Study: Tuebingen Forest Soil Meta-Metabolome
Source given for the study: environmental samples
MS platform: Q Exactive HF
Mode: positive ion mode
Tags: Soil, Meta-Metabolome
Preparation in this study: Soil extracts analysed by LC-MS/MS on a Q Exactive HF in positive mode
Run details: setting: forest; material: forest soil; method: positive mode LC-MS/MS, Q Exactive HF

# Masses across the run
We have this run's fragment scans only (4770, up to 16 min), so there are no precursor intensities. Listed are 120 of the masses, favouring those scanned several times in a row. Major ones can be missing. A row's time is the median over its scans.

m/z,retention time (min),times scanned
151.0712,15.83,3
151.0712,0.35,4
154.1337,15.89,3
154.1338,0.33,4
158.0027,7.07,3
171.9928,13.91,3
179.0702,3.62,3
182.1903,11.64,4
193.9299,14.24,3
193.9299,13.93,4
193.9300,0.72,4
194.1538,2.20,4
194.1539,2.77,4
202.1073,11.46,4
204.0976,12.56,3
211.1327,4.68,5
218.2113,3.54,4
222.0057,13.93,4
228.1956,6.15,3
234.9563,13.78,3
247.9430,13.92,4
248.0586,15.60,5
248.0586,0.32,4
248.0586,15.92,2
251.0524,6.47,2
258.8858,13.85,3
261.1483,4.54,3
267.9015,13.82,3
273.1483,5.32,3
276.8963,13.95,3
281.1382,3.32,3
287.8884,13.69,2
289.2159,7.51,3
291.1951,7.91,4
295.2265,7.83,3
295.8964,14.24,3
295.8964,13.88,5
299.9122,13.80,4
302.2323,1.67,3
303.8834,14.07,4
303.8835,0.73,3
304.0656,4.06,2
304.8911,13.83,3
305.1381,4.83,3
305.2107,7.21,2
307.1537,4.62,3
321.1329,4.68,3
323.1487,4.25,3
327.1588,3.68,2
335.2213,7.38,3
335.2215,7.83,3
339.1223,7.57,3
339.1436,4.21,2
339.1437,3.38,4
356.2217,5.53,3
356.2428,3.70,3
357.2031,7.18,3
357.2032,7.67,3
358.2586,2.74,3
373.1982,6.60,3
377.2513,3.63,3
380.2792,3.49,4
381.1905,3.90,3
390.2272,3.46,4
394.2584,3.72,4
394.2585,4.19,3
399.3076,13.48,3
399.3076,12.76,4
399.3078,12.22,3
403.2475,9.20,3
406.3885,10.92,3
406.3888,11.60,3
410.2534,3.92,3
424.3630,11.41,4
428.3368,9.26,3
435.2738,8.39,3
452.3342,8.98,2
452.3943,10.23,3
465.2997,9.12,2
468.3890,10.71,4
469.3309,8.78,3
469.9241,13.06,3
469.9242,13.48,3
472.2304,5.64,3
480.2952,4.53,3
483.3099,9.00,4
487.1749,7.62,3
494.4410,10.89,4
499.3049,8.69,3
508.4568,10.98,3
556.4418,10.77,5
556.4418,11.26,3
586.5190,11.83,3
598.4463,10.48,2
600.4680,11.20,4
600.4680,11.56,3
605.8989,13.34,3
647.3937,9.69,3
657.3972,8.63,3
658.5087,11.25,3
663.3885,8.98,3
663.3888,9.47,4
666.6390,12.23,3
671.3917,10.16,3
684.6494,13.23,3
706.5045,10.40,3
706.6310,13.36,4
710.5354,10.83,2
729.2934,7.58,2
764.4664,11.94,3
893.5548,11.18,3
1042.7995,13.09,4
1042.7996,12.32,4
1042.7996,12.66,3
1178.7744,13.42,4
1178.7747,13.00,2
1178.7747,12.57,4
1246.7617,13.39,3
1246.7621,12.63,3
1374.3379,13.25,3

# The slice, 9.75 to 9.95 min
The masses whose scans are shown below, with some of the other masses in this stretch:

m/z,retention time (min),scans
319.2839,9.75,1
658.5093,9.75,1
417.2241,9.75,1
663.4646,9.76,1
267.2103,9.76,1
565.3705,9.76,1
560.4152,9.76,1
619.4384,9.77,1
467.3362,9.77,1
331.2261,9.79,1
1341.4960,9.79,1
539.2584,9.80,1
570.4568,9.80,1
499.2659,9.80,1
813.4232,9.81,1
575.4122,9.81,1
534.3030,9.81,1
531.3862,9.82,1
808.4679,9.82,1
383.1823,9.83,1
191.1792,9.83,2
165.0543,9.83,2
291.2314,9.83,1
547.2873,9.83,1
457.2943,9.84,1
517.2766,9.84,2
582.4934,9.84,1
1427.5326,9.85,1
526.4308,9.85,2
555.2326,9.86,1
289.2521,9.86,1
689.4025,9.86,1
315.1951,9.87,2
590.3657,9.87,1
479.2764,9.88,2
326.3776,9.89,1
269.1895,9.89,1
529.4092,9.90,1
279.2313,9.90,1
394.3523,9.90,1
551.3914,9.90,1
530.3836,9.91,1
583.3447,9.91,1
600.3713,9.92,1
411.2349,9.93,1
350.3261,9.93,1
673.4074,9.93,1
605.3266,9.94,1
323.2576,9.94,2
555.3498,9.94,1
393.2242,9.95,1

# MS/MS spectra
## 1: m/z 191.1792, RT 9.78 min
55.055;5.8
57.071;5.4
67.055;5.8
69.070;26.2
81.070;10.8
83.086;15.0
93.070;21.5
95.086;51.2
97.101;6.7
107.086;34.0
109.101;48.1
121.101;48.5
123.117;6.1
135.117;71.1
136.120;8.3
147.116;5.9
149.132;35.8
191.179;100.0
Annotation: The ion is C14H23+.
Peaks:
- 55.055 C4H7+
- 57.071 C4H9+
- 67.055 C5H7+
- 69.070 C5H9+
- 81.070 C6H9+
- 83.086 C6H11+
- 93.070 C7H9+ loss of C7H14
- 95.086 C7H11+ loss of C7H12
- 97.101 C7H13+ loss of C7H10
- 107.086 C8H11+ loss of C6H12
- 109.101 C8H13+ loss of C6H10
- 123.117 C9H15+ loss of C5H8
- 149.132 C11H17+ loss of C3H6
- 191.179 C14H23+ (precursor)

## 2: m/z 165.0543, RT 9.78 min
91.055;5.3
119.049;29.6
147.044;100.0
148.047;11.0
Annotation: Level 2: p-coumaric acid | C9H8O3 | [M+H]+ | O=C(O)C=Cc1ccc(O)cc1 The spectrum does not separate it from 3-hydroxycinnamic acid (O=C(O)C=Cc1cccc(O)c1). Class: Phenylpropanoids and polyketides > Cinnamic acids and derivatives.
Peaks:
- 91.055 C7H7+ loss of C2H2O3
- 119.049 C8H7O+ loss of CH2O2
- 147.044 C9H7O2+ loss of H2O

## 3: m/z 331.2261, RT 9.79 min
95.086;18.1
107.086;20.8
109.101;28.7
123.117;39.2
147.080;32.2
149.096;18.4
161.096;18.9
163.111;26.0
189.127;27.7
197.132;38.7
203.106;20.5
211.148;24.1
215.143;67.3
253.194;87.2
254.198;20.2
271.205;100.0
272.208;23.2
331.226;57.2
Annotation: C21H31O3+; most likely C21H30O3 as [M+H]+. No structure assigned. Class: Prenol lipids.
Ranked candidates for C21H30O3 [M+H]+:
- COC(=O)C1(C)CCCC2(C)C3CC4C(=O)CC3(C=C4C)CCC12: 6%
- C=CC1(C)CCC2=C(CCC3C(C)(C(=O)OC)CCCC23C)C1=O: 4%
- not listed: 90%
Peaks:
- 95.086 C7H11+
- 107.086 C8H11+
- 109.101 C8H13+
- 123.117 C9H15+
- 147.080 C10H11O+
- 161.096 C11H13O+
- 163.111 C11H15O+
- 189.127 C13H17O+
- 197.132 C15H17+
- 203.106 C13H15O2+
- 211.148 C16H19+
- 215.143 C15H19O+
- 253.194 C19H25+ loss of C2H6O3
- 271.205 C19H27O+ loss of C2H4O2
- 331.226 C21H31O3+ (precursor)

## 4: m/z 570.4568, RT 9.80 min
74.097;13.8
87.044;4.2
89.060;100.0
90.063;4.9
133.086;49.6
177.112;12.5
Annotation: C29H64NO9+; most likely C29H60O9 as [M+NH4]+. No structure assigned. Class: Organooxygen compounds.
Ranked candidates for C29H60O9 [M+NH4]+:
- CCCCCCCCCCCC(C)OCCOCCOCCOCCOCCOCCOCCOCCO: 26%
- CCCCCCCCCCCCCOCCOCCOCCOCCOCCOCCOCCOCCO: 14%
- CCCCCCCCCCC(CC)OCCOCCOCCOCCOCCOCCOCCOCCO (in silico): 4%
- CCCCCCC(CCCCCC)OCCOCCOCCOCCOCCOCCOCCOCCO (in silico): 3%
- not listed: 53%
Peaks:
- 87.044 C4H7O2+
- 89.060 C4H9O2+
- 177.112 C8H17O4+

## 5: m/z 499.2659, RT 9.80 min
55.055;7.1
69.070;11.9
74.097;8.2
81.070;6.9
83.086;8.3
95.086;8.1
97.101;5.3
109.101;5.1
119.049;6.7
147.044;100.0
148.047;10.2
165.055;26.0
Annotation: Tentative formulas, best first: C22H44O10P+, score 0.40; C27H40NaO7+, score 0.19. Low-mass fragments fit 109.101 C8H13+, 97.101 C7H13+, 95.086 C7H11+, 83.086 C6H11+, 81.070 C6H9+.

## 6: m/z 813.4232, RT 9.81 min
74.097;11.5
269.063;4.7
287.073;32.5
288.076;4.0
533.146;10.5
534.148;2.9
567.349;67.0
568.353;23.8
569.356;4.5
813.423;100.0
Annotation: Best ion formula, uncertain: C39H66NaO16+. This ion alone may not settle the call.
Peaks:
- 269.063 C10H14NaO7+
- 287.073 C10H16NaO8+
- 533.146 C20H30NaO15+
- 567.349 C29H52NaO9+
- 813.423 C39H66NaO16+ (precursor)

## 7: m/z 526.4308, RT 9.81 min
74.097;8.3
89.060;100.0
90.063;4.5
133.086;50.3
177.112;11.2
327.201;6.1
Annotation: C27H60NO8+; most likely C27H56O8 as [M+NH4]+. No structure assigned. Class: Organooxygen compounds.
Ranked candidates for C27H56O8 [M+NH4]+:
- CCCCCCCCCCCCCOCCOCCOCCOCCOCCOCCOCCO: 19%
- CCCCCCCCCCCC(C)OCCOCCOCCOCCOCCOCCOCCO (in silico): 10%
- not listed: 71%
Peaks:
- 327.201 C14H31O8+

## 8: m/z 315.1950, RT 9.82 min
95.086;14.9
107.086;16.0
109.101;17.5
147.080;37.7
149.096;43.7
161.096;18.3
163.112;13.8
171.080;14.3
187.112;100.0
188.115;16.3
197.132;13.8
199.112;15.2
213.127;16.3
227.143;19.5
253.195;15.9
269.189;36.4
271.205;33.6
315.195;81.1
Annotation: The ion is C20H27O3+. Class: Prenol lipids. May be an in-source fragment.
Peaks:
- 95.086 C7H11+
- 107.086 C8H11+
- 109.101 C8H13+
- 147.080 C10H11O+
- 161.096 C11H13O+
- 163.112 C11H15O+
- 171.080 C12H11O+
- 187.112 C13H15O+
- 197.132 C15H17+
- 199.112 C14H15O+
- 213.127 C15H17O+
- 227.143 C16H19O+ loss of C4H8O2
- 253.195 C19H25+ loss of CH2O3
- 269.189 C19H25O+ loss of CH2O2
- 315.195 C20H27O3+ (precursor)

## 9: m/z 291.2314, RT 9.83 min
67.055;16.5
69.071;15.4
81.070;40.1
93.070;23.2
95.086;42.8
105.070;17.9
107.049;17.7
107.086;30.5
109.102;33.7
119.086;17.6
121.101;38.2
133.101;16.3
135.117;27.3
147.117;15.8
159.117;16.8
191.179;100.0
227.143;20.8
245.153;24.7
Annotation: The ion is C19H31O2+.
Ranked candidates for C19H30O2 [M+H]+:
- C=C1CCC2C(C)(C)CCCC2(C)C1CC(=O)C=COC: 10%
- not listed: 90%
Peaks:
- 67.055 C5H7+
- 69.071 C5H9+
- 81.070 C6H9+
- 93.070 C7H9+
- 95.086 C7H11+
- 105.070 C8H9+
- 107.049 C7H7O+
- 107.086 C8H11+
- 109.102 C8H13+
- 119.086 C9H11+
- 191.179 C14H23+

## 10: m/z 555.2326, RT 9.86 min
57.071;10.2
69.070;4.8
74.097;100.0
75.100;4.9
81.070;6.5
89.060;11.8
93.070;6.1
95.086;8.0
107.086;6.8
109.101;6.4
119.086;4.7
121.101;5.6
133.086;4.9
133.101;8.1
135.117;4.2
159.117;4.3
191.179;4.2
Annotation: Low-mass fragments fit 109.101 C8H13+, 107.086 C8H11+, 95.086 C7H11+, 93.070 C7H9+, 89.060 C4H9O2+, 81.070 C6H9+.

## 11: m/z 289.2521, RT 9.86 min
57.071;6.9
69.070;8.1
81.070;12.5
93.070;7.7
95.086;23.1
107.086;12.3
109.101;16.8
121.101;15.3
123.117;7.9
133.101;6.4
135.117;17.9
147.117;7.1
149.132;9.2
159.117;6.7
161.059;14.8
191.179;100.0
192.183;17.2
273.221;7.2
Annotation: The ion is C20H33O+.
Peaks:
- 57.071 C4H9+
- 69.070 C5H9+
- 81.070 C6H9+
- 93.070 C7H9+
- 95.086 C7H11+
- 107.086 C8H11+
- 109.101 C8H13+
- 123.117 C9H15+
- 149.132 C11H17+
- 191.179 C14H23+ loss of C6H10O
- 273.221 C19H29O+ loss of CH4

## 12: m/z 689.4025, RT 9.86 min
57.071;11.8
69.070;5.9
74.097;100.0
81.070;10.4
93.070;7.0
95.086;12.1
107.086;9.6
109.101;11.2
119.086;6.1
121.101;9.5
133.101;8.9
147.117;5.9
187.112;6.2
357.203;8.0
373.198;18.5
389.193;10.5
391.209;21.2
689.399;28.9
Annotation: Low-mass fragments fit 119.086 C9H11+, 109.101 C8H13+, 107.086 C8H11+, 95.086 C7H11+, 93.070 C7H9+, 81.070 C6H9+, 69.070 C5H9+.

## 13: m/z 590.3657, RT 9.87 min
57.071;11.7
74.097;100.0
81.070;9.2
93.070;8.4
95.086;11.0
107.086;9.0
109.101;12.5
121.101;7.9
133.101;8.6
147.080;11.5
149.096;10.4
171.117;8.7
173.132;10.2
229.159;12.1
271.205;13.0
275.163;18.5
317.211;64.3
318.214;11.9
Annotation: Best ion formula, uncertain: C31H53NNaO8+. This ion alone may not settle the call.
Peaks:
- 57.071 C4H9+
- 74.097 C4H12N+
- 81.070 C6H9+
- 93.070 C7H9+
- 95.086 C7H11+
- 107.086 C8H11+
- 109.101 C8H13+
- 147.080 C10H11O+
- 229.159 C16H21O+
- 271.205 C19H27O+
- 275.163 C17H23O3+
- 317.211 C20H29O3+

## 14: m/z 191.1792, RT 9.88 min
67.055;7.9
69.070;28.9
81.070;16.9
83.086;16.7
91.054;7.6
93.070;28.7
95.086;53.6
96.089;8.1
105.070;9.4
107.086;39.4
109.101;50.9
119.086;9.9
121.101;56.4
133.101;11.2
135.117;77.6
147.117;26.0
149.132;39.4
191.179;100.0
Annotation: The ion is C14H23+.
Peaks:
- 67.055 C5H7+
- 69.070 C5H9+
- 81.070 C6H9+
- 83.086 C6H11+
- 91.054 C7H7+
- 93.070 C7H9+ loss of C7H14
- 95.086 C7H11+ loss of C7H12
- 105.070 C8H9+ loss of C6H14
- 107.086 C8H11+ loss of C6H12
- 109.101 C8H13+ loss of C6H10
- 119.086 C9H11+ loss of C5H12
- 149.132 C11H17+ loss of C3H6
- 191.179 C14H23+ (precursor)

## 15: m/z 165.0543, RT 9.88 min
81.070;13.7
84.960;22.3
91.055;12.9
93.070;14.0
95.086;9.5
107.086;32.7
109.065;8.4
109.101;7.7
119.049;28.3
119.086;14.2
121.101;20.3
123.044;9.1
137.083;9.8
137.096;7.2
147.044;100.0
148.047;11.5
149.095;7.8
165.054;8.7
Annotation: The ion is C9H9O3+.
Peaks:
- 81.070 C6H9+ loss of C3O3
- 91.055 C7H7+ loss of C2H2O3
- 93.070 C7H9+ loss of C2O3
- 109.065 C7H9O+ loss of C2O2
- 119.049 C8H7O+ loss of CH2O2
- 123.044 C7H7O2+ loss of C2H2O
- 147.044 C9H7O2+ loss of H2O
- 165.054 C9H9O3+ (precursor)

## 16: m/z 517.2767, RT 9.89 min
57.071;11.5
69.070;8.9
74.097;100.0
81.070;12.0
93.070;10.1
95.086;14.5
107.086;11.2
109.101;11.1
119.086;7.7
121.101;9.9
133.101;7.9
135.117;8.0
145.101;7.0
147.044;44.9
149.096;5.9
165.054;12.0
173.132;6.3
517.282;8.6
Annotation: Best ion formula, uncertain: C27H42NaO8+. This ion alone may not settle the call.
Peaks:
- 57.071 C4H9+
- 69.070 C5H9+
- 81.070 C6H9+
- 93.070 C7H9+
- 95.086 C7H11+
- 107.086 C8H11+
- 109.101 C8H13+
- 119.086 C9H11+
- 147.044 C9H7O2+
- 165.054 C9H9O3+
- 517.282 C27H42NaO8+ (precursor)

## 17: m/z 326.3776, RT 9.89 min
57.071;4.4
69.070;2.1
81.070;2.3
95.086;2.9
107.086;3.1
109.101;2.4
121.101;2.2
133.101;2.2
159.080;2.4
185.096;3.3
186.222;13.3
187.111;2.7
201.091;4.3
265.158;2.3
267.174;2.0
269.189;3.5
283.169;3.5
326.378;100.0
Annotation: Best ion formula, uncertain: C22H48N+.

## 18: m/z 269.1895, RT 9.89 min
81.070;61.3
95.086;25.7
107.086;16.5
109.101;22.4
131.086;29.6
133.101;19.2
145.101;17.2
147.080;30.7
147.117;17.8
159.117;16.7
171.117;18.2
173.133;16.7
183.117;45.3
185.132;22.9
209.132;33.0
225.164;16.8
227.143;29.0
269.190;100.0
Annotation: The ion is C19H25O+. May be an in-source fragment.
Peaks:
- 81.070 C6H9+
- 95.086 C7H11+
- 107.086 C8H11+
- 109.101 C8H13+
- 147.080 C10H11O+
- 183.117 C14H15+ loss of C5H10O
- 185.132 C14H17+ loss of C5H8O
- 209.132 C16H17+ loss of C3H8O
- 225.164 C17H21+ loss of C2H4O
- 227.143 C16H19O+ loss of C3H6
- 269.190 C19H25O+ (precursor)

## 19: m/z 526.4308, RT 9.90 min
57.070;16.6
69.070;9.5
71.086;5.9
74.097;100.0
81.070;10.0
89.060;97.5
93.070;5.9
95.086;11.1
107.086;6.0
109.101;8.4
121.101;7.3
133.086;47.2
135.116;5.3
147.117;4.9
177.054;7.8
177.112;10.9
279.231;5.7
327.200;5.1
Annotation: Best ion formula, uncertain: C27H60NO8+.
Peaks:
- 57.070 C4H9+
- 69.070 C5H9+
- 71.086 C5H11+
- 81.070 C6H9+
- 93.070 C7H9+
- 95.086 C7H11+
- 107.086 C8H11+
- 109.101 C8H13+

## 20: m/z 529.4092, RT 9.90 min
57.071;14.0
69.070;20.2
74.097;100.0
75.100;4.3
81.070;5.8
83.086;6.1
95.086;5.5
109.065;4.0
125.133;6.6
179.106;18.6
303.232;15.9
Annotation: Low-mass fragments fit 125.133 C9H17+, 95.086 C7H11+, 83.086 C6H11+.

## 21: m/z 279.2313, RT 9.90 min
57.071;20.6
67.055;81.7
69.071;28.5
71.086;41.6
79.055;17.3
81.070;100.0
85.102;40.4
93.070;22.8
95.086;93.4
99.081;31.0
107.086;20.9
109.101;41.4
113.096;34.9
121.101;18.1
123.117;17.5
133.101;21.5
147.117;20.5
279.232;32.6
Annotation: The ion is C18H31O2+. Class: Fatty Acyls.
Peaks:
- 57.071 C4H9+
- 67.055 C5H7+
- 69.071 C5H9+
- 71.086 C5H11+
- 79.055 C6H7+
- 81.070 C6H9+
- 85.102 C6H13+
- 93.070 C7H9+
- 95.086 C7H11+
- 99.081 C6H11O+
- 107.086 C8H11+
- 109.101 C8H13+
- 113.096 C7H13O+
- 123.117 C9H15+
- 279.232 C18H31O2+ (precursor)

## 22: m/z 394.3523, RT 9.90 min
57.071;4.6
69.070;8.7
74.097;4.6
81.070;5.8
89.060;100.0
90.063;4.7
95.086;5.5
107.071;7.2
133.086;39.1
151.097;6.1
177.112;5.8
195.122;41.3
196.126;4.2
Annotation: C21H48NO5+; most likely C21H44O5 as [M+NH4]+. No structure assigned. Class: Organooxygen compounds.
Ranked candidates for C21H44O5 [M+NH4]+:
- 2-[2-[2-(2-tridecoxyethoxy)ethoxy]ethoxy]ethanol, CCCCCCCCCCCCCOCCOCCOCCOCCO: 13%
- 2-[2-[2-(2-tridecan-7-yloxyethoxy)ethoxy]ethoxy]ethanol, CCCCCCC(CCCCCC)OCCOCCOCCOCCO: 6%
- CCCCCCCCCCCC(C)OCCOCCOCCOCCO (in silico): 4%
- not listed: 77%
Peaks:
- 57.071 C4H9+
- 69.070 C5H9+
- 81.070 C6H9+
- 95.086 C7H11+
- 107.071 C4H11O3+
- 151.097 C6H15O4+
- 195.122 C8H19O5+

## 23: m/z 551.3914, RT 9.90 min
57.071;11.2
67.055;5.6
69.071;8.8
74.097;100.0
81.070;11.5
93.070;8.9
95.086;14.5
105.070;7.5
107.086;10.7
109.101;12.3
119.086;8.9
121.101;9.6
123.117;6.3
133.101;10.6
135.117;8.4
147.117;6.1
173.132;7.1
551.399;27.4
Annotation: Low-mass fragments fit 123.117 C9H15+, 119.086 C9H11+, 109.101 C8H13+, 107.086 C8H11+, 105.070 C8H9+, 95.086 C7H11+, 93.070 C7H9+.

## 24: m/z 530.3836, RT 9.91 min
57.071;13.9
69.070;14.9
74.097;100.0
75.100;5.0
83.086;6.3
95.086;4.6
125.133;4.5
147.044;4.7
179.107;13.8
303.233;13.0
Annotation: The ion is C32H52NO5+.
Peaks:
- 57.071 C4H9+
- 69.070 C5H9+
- 83.086 C6H11+
- 95.086 C7H11+
- 125.133 C9H17+
- 147.044 C9H7O2+
- 179.107 C11H15O2+

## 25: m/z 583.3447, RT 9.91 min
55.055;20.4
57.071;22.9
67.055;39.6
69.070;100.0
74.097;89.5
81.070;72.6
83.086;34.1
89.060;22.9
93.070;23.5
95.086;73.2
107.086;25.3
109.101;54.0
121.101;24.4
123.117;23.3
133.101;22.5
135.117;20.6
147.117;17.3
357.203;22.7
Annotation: Low-mass fragments fit 123.117 C9H15+, 109.101 C8H13+, 107.086 C8H11+, 95.086 C7H11+, 93.070 C7H9+, 89.060 C4H9O2+. Commonly read as 89.060 (polyethylene glycol unit), though other structures fit.

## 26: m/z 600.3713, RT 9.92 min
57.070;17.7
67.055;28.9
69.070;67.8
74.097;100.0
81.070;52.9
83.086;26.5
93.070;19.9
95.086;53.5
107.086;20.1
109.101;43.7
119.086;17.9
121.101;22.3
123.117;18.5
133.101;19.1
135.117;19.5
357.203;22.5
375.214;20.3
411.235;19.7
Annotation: Low-mass fragments fit 123.117 C9H15+, 119.086 C9H11+, 109.101 C8H13+, 107.086 C8H11+, 95.086 C7H11+, 93.070 C7H9+, 83.086 C6H11+, 81.070 C6H9+, 74.097 C4H12N+.

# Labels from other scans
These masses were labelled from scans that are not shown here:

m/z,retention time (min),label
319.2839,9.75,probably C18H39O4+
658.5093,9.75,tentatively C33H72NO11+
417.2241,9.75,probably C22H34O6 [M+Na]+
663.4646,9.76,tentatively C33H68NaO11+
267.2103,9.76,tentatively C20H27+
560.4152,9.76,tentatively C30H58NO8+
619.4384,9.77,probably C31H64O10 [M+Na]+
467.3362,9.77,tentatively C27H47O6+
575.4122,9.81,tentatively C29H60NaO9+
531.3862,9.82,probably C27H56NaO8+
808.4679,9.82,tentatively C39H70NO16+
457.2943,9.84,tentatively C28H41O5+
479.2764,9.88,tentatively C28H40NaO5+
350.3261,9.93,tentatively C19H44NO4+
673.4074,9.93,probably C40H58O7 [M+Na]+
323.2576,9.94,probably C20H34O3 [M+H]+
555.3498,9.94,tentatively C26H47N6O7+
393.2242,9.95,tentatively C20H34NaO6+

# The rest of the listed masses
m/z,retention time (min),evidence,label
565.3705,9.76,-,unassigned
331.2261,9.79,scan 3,probably C21H30O3 [M+H]+
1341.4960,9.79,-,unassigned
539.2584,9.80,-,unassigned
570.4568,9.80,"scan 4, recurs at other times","probably C29H60O9 [M+NH4]+ (perhaps background, or a peak's tail)"
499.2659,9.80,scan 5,unassigned
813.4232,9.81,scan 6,tentatively C39H66NaO16+
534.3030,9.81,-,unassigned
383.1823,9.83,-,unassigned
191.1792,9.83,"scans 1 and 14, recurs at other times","C14H23+ (perhaps background, or a peak's tail)"
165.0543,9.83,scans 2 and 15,"putatively p-coumaric acid or an isomer, C9H8O3 [M+H]+"
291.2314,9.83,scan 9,C19H31O2+
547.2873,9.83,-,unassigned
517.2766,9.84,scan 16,tentatively C27H42NaO8+
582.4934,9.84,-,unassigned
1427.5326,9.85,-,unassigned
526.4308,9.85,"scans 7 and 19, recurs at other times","probably C27H56O8 [M+NH4]+ (perhaps background, or a peak's tail)"
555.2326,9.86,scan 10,unassigned
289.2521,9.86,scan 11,C20H33O+
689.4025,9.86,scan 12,unassigned
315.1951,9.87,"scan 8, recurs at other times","C20H27O3+ (perhaps background, or a peak's tail)"
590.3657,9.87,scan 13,tentatively C31H53NNaO8+
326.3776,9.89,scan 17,tentatively C22H48N+
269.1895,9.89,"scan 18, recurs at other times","C19H25O+ (perhaps background, or a peak's tail)"
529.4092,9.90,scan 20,unassigned
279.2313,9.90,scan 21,C18H31O2+
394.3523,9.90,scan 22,probably C21H44O5 [M+NH4]+
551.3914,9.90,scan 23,unassigned
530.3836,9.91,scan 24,C32H52NO5+
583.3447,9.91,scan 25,unassigned
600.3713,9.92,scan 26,unassigned
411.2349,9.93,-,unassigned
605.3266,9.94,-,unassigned